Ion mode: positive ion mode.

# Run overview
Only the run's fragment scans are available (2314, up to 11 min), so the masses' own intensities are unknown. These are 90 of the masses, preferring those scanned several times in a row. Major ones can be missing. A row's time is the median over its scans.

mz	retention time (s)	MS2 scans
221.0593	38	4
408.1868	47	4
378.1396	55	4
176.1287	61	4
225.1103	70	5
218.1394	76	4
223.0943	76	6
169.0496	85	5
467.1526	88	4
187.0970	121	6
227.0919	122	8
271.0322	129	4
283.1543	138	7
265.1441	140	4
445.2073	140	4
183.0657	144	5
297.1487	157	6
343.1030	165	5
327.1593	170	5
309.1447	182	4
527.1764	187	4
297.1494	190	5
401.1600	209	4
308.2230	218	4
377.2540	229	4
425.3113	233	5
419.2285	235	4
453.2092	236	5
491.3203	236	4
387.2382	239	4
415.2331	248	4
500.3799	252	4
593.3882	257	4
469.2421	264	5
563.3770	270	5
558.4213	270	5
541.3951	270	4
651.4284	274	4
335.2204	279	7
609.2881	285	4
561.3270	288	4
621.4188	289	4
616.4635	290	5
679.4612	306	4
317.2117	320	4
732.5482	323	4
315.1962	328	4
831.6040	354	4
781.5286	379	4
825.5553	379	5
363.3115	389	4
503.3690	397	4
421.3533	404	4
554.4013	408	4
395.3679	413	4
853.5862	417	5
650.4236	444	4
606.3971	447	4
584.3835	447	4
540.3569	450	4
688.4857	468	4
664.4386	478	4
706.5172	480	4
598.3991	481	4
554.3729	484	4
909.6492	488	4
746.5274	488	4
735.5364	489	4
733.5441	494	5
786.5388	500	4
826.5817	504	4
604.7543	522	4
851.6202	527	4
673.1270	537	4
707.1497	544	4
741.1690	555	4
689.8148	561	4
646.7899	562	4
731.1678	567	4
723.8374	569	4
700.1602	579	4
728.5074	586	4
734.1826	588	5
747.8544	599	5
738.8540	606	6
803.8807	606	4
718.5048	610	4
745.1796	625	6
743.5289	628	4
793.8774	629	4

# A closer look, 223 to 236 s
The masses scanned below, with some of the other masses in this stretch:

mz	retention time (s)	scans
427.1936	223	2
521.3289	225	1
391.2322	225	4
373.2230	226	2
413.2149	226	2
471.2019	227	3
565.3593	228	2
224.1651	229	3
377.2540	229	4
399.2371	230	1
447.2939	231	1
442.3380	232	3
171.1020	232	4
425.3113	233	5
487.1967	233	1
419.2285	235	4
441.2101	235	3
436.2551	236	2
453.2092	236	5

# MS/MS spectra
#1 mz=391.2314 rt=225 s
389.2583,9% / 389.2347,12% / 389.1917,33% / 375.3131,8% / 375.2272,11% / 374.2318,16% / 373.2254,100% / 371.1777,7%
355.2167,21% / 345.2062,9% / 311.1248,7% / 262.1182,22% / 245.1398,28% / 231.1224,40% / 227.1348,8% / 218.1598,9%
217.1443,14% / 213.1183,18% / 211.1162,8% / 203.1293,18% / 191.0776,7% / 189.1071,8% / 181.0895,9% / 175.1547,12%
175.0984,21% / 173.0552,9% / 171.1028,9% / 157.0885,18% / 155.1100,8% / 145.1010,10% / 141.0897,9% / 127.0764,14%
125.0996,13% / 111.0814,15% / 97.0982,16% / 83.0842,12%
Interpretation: Tentative composition C19H35O8+. A better scan would help confirm this.

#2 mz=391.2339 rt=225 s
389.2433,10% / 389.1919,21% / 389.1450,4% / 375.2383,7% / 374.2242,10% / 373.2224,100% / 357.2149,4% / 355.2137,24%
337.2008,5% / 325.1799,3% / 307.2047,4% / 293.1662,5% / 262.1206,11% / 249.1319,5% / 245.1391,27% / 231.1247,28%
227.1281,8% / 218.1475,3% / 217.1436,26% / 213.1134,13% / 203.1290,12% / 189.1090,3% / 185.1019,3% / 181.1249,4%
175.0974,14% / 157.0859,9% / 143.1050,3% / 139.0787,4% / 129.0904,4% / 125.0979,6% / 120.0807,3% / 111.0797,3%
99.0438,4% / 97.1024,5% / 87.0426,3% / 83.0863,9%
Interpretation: Tentative composition C19H35O8+.
Annotated peaks:
373.2224 C19H33O7+ loss of H2O
337.2008 C19H29O5+ loss of 3 H2O
245.1391 C12H21O5+
227.1281 C12H19O4+
217.1436 C11H21O4+
203.1290 C10H19O4+
175.0974 C8H15O4+
157.0859 C8H13O3+
129.0904 C7H13O2+
83.0863 C6H11+

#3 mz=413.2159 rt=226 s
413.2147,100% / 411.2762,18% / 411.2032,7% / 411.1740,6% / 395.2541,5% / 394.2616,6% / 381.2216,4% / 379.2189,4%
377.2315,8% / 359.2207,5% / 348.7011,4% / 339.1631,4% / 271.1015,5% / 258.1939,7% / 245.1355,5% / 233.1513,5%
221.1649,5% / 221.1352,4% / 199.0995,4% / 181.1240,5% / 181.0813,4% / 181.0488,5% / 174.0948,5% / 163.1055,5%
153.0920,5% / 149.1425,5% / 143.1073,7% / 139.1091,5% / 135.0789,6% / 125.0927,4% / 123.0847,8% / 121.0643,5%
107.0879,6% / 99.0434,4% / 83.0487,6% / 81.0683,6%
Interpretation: Small ions: 143.1073 C8H15O2+. Formula: undetermined. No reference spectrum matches.

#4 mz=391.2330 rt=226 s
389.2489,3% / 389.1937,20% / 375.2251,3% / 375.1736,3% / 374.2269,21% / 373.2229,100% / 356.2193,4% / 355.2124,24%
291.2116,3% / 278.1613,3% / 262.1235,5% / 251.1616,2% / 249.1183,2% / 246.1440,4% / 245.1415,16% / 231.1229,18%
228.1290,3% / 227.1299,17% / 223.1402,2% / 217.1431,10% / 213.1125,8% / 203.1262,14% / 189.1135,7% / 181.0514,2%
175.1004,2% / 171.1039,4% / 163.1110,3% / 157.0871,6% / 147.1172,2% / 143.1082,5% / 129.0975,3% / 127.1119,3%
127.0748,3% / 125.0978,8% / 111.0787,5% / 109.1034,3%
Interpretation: Tentative composition C19H35O8+. A better scan would help confirm this. Estimated probability 0.75.
Annotated peaks:
373.2229 C19H33O7+ loss of H2O
355.2124 C19H31O6+ loss of 2 H2O
231.1229 C11H19O5+
217.1431 C11H21O4+
213.1125 C11H17O4+
Possible structures for C19H34O8 [M+H]+ (probability):
CCC(CC(C)C(=O)OCC(O)COC(=O)CCCCCCO)C(=O)OC (13%)
not listed (87%)

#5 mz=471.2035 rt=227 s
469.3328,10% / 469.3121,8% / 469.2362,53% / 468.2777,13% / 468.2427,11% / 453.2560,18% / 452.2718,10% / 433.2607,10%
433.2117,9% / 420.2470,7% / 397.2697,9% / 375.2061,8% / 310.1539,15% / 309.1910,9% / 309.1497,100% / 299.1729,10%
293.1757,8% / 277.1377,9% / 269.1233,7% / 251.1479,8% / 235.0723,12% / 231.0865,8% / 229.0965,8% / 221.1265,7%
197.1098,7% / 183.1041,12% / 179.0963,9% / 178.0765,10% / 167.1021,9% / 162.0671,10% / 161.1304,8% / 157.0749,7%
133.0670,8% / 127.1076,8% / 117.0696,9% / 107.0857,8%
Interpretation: The ion is C26H31O8+. A better scan would help confirm this.

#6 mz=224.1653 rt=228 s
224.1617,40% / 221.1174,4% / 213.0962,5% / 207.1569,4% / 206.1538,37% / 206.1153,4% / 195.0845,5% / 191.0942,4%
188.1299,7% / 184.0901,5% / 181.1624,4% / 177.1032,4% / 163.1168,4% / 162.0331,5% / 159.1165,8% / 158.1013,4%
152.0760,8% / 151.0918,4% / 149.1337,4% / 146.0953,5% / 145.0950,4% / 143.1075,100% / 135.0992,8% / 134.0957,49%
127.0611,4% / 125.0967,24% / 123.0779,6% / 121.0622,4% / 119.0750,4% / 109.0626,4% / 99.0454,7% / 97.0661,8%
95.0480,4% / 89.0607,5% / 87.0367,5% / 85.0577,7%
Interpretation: Likely formula C13H21NO2 ([M+H]+, ion C13H22NO2+). A better scan would help confirm this. Estimated probability 0.90.
Annotated peaks:
206.1538 C13H20NO+ loss of H2O
159.1165 C12H15+
143.1075 C8H15O2+ loss of C5H7N
134.0957 C9H12N+ loss of C4H10O2
125.0967 C8H13O+ loss of C5H9NO

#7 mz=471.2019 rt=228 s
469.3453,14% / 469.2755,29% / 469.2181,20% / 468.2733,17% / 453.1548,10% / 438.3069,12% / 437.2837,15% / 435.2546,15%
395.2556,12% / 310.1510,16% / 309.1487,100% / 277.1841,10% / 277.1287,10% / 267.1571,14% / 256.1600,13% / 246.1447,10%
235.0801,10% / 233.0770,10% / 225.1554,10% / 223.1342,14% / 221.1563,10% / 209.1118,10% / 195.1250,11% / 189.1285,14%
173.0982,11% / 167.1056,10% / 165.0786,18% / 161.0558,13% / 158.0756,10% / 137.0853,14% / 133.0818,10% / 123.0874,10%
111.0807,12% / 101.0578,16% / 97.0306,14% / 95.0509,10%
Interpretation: Tentative composition C26H31O8+. Some main peaks are unassigned, so the spectrum may be mixed.

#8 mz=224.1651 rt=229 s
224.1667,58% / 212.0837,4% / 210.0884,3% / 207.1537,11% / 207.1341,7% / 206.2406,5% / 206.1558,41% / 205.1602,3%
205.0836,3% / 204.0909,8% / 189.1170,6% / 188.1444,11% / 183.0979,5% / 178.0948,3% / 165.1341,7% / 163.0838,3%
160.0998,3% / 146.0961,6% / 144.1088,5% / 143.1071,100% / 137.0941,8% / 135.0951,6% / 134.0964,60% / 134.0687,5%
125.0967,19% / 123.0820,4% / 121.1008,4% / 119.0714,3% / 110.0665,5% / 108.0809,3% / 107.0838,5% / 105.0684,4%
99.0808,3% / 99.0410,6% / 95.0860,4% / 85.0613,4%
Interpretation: Neutral losses: H2O to 206.1558, 2 H2O to 188.1444. Small ions: 143.1071 C8H15O2+, 134.0964 C9H12N+, 125.0967 C8H13O+. Formula: undetermined. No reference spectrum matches.

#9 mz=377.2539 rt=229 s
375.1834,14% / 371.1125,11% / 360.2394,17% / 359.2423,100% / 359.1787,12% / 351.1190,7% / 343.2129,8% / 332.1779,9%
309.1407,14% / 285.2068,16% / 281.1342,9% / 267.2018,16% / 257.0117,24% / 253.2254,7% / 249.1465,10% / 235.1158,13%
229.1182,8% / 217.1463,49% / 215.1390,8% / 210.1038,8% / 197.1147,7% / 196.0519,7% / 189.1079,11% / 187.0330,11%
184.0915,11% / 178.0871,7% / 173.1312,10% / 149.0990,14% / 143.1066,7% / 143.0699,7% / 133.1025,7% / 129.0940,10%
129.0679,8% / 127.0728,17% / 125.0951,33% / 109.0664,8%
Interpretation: Tentative composition C19H37O7+. A better scan would help confirm this.

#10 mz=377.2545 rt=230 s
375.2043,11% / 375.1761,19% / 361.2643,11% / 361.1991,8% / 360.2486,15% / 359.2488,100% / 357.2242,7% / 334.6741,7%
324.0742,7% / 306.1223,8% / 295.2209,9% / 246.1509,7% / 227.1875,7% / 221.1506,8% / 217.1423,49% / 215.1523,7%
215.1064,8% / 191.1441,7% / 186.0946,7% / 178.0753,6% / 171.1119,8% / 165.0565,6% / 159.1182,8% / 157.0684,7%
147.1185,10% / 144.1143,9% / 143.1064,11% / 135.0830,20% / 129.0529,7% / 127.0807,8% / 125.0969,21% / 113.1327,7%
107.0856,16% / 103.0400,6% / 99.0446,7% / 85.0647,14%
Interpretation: Tentative composition C19H37O7+. A better scan would help confirm this.

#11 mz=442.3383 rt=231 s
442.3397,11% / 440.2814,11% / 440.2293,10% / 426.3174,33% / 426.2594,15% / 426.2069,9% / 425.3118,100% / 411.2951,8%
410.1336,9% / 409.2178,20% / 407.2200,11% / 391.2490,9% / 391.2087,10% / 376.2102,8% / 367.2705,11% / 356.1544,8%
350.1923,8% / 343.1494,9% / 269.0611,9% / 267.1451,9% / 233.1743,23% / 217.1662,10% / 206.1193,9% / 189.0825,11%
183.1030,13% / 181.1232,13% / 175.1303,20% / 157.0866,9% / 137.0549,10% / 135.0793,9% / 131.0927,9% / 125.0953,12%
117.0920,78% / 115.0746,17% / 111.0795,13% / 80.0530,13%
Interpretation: [M+NH4]+ of C21H44O8; best candidate, uncertain: PPG (7), CC(O)COC(C)COC(C)COC(C)COC(C)COC(C)COC(C)CO. A better scan would help confirm this. Estimated probability 0.52.
Annotated peaks:
442.3397 precursor
425.3118 C21H45O8+ loss of NH3
411.2951 C20H43O8+ loss of CH5N
367.2705 C18H39O7+ loss of C3H9NO
233.1743 C12H25O4+
181.1232 C11H17O2+
157.0866 C8H13O3+
125.0953 C8H13O+
117.0920 C6H13O2+
115.0746 C6H11O2+
Possible structures for C21H44O8 [M+NH4]+ (probability):
PPG (7), CC(O)COC(C)COC(C)COC(C)COC(C)COC(C)COC(C)CO (52%)
not listed (48%)

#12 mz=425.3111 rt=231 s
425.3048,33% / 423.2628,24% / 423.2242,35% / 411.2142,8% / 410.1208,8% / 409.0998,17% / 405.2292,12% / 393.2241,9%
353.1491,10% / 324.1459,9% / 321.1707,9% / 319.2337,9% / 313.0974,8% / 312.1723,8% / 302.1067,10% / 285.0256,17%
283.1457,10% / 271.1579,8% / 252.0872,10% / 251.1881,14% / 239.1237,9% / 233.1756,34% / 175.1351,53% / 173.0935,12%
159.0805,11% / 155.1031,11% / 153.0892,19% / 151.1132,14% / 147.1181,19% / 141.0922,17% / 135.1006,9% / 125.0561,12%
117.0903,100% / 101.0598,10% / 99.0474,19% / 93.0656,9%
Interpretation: Comes out with scan 11, and the two masses fit one molecule, C21H44O8, as [M+NH4]+ there and [M+H]+ here. [M+H]+ of C21H44O8, probably PPG (7), CC(O)COC(C)COC(C)COC(C)COC(C)COC(C)COC(C)CO.

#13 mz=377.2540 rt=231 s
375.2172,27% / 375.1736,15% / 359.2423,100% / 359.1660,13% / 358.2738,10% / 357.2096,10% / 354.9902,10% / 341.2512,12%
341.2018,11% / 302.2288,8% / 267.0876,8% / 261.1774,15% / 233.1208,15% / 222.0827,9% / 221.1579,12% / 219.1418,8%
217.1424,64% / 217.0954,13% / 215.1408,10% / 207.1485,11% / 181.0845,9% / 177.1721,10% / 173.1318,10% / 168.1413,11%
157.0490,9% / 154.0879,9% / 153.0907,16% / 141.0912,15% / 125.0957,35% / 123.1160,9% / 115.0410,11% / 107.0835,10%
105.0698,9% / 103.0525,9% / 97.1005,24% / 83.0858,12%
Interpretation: Tentative composition C19H37O7+. A better scan would help confirm this.

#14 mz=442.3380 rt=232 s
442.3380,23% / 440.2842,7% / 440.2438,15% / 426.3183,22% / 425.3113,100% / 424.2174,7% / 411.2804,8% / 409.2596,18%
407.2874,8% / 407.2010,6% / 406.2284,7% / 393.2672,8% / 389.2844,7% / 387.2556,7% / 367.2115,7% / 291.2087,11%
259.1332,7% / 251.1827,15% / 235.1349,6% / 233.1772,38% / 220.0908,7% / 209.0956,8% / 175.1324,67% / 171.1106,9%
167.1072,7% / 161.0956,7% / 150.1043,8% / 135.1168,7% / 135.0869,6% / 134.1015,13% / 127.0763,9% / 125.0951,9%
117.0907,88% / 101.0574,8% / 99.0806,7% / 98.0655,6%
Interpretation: Appears at about the same time as scan 12, and together they fit one molecule, C21H44O8, as [M+H]+ there and [M+NH4]+ here. The ion is then C21H48NO8+.
Annotated peaks:
442.3380 precursor
425.3113 C21H45O8+ loss of NH3
233.1772 C15H23NO+•
175.1324 C9H19O3+
167.1072 C10H15O2+
161.0956 C11H13O+
135.1168 C10H15+
127.0763 C7H11O2+
117.0907 C6H13O2+
99.0806 C6H11O+

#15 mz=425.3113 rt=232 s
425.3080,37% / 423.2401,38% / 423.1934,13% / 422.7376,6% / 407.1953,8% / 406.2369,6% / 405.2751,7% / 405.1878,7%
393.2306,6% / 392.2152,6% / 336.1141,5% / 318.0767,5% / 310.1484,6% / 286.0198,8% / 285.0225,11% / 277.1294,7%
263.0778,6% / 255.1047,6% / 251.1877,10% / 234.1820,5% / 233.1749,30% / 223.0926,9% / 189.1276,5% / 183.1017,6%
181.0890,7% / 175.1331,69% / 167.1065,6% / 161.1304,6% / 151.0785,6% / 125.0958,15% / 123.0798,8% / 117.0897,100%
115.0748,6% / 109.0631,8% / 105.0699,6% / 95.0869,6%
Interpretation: Elutes with scan 11, and the two masses fit one molecule, C21H44O8, as [M+NH4]+ there and [M+H]+ here. That would make the ion C21H45O8+.

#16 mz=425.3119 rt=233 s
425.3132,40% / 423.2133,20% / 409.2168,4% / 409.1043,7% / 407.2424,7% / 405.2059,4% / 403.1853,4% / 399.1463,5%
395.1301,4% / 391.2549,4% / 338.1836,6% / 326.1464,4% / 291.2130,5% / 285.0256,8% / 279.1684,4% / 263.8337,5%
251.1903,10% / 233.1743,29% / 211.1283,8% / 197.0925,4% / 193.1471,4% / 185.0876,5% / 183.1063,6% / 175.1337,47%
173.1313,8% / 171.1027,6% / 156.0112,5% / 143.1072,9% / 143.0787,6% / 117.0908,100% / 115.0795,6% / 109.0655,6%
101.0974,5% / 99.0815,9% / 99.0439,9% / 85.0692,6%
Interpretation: Comes out with scan 11, and together they fit one molecule, C21H44O8, as [M+NH4]+ there and [M+H]+ here. [M+H]+ of C21H44O8, probably PPG (7), CC(O)COC(C)COC(C)COC(C)COC(C)COC(C)COC(C)CO. Estimated probability 0.79.
Annotated peaks:
425.3132 precursor
233.1743 C12H25O4+
175.1337 C9H19O3+
171.1027 C9H15O3+
143.1072 C8H15O2+
117.0908 C6H13O2+
109.0655 C7H9O+
99.0815 C6H11O+
99.0439 C5H7O2+
Possible structures for C21H44O8 [M+H]+ (probability):
PPG (7), CC(O)COC(C)COC(C)COC(C)COC(C)COC(C)COC(C)CO (79%)
not listed (21%)

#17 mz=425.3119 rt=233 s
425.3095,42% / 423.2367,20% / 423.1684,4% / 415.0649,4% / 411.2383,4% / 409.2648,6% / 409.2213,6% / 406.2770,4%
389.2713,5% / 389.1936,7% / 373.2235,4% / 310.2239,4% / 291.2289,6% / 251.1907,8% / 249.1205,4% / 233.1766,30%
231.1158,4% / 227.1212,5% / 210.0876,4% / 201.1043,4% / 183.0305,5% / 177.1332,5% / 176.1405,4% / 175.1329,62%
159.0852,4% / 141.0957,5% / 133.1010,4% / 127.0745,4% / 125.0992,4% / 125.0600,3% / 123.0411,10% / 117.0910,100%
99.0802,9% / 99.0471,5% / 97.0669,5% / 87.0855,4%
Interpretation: Comes out with scan 11, and the two masses fit one molecule, C21H44O8, as [M+NH4]+ there and [M+H]+ here. [M+H]+ of C21H44O8, probably PPG (7), CC(O)COC(C)COC(C)COC(C)COC(C)COC(C)COC(C)CO. Estimated probability 0.83. Likely class: Organooxygen compounds.
Annotated peaks:
425.3095 precursor
175.1329 C9H19O3+
133.1010 C10H13+
127.0745 C7H11O2+
117.0910 C6H13O2+
99.0802 C6H11O+
Possible structures for C21H44O8 [M+H]+ (probability):
PPG (7), CC(O)COC(C)COC(C)COC(C)COC(C)COC(C)COC(C)CO (83%)
not listed (17%)

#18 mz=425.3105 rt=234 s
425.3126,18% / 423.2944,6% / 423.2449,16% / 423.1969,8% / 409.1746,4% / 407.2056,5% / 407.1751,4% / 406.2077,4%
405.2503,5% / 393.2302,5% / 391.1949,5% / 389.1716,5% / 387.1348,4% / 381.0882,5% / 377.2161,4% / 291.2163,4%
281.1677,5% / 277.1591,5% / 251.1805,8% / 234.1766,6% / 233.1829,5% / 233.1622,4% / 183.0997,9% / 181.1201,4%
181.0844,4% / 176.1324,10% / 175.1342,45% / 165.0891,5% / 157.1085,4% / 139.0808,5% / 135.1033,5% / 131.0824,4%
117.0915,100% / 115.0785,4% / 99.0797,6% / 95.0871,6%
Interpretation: Comes out with scan 11, and the two masses fit one molecule, C21H44O8, as [M+NH4]+ there and [M+H]+ here. [M+H]+ of C21H44O8, probably PPG (7), CC(O)COC(C)COC(C)COC(C)COC(C)COC(C)COC(C)CO. Estimated probability 0.83.
Annotated peaks:
425.3126 precursor
117.0915 C6H13O2+
99.0797 C6H11O+
Possible structures for C21H44O8 [M+H]+ (probability):
PPG (7), CC(O)COC(C)COC(C)COC(C)COC(C)COC(C)COC(C)CO (83%)
not listed (17%)

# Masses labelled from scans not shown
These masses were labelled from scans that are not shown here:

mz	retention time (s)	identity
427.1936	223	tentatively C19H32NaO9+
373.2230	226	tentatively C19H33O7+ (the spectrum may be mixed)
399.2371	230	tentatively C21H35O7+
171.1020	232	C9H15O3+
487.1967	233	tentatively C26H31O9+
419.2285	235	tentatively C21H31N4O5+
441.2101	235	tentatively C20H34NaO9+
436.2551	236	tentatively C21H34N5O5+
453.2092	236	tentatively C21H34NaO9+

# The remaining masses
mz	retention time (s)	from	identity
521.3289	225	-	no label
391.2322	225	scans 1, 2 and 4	tentatively C19H35O8+
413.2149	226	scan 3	no label
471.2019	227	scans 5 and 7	probably C26H31O8+
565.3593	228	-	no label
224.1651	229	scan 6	probably C13H21NO2 [M+H]+
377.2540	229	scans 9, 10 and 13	tentatively C19H37O7+
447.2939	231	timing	probably [M+Na]+ of the molecule that gives 425.3113 (likely PPG (7)), usually a lab contaminant
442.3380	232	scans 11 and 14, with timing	probably [M+NH4]+ of the molecule that gives 425.3113 (likely PPG (7)), usually a lab contaminant
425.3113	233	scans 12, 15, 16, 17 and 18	likely PPG (7), C21H44O8 [M+H]+, usually a lab contaminant

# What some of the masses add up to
- At 233 s, 3 masses probably come from one molecule, likely PPG (7) (C21H44O8), usually a lab contaminant: 425.3113 [M+H]+, 447.2939 [M+Na]+ and 442.3380 [M+NH4]+.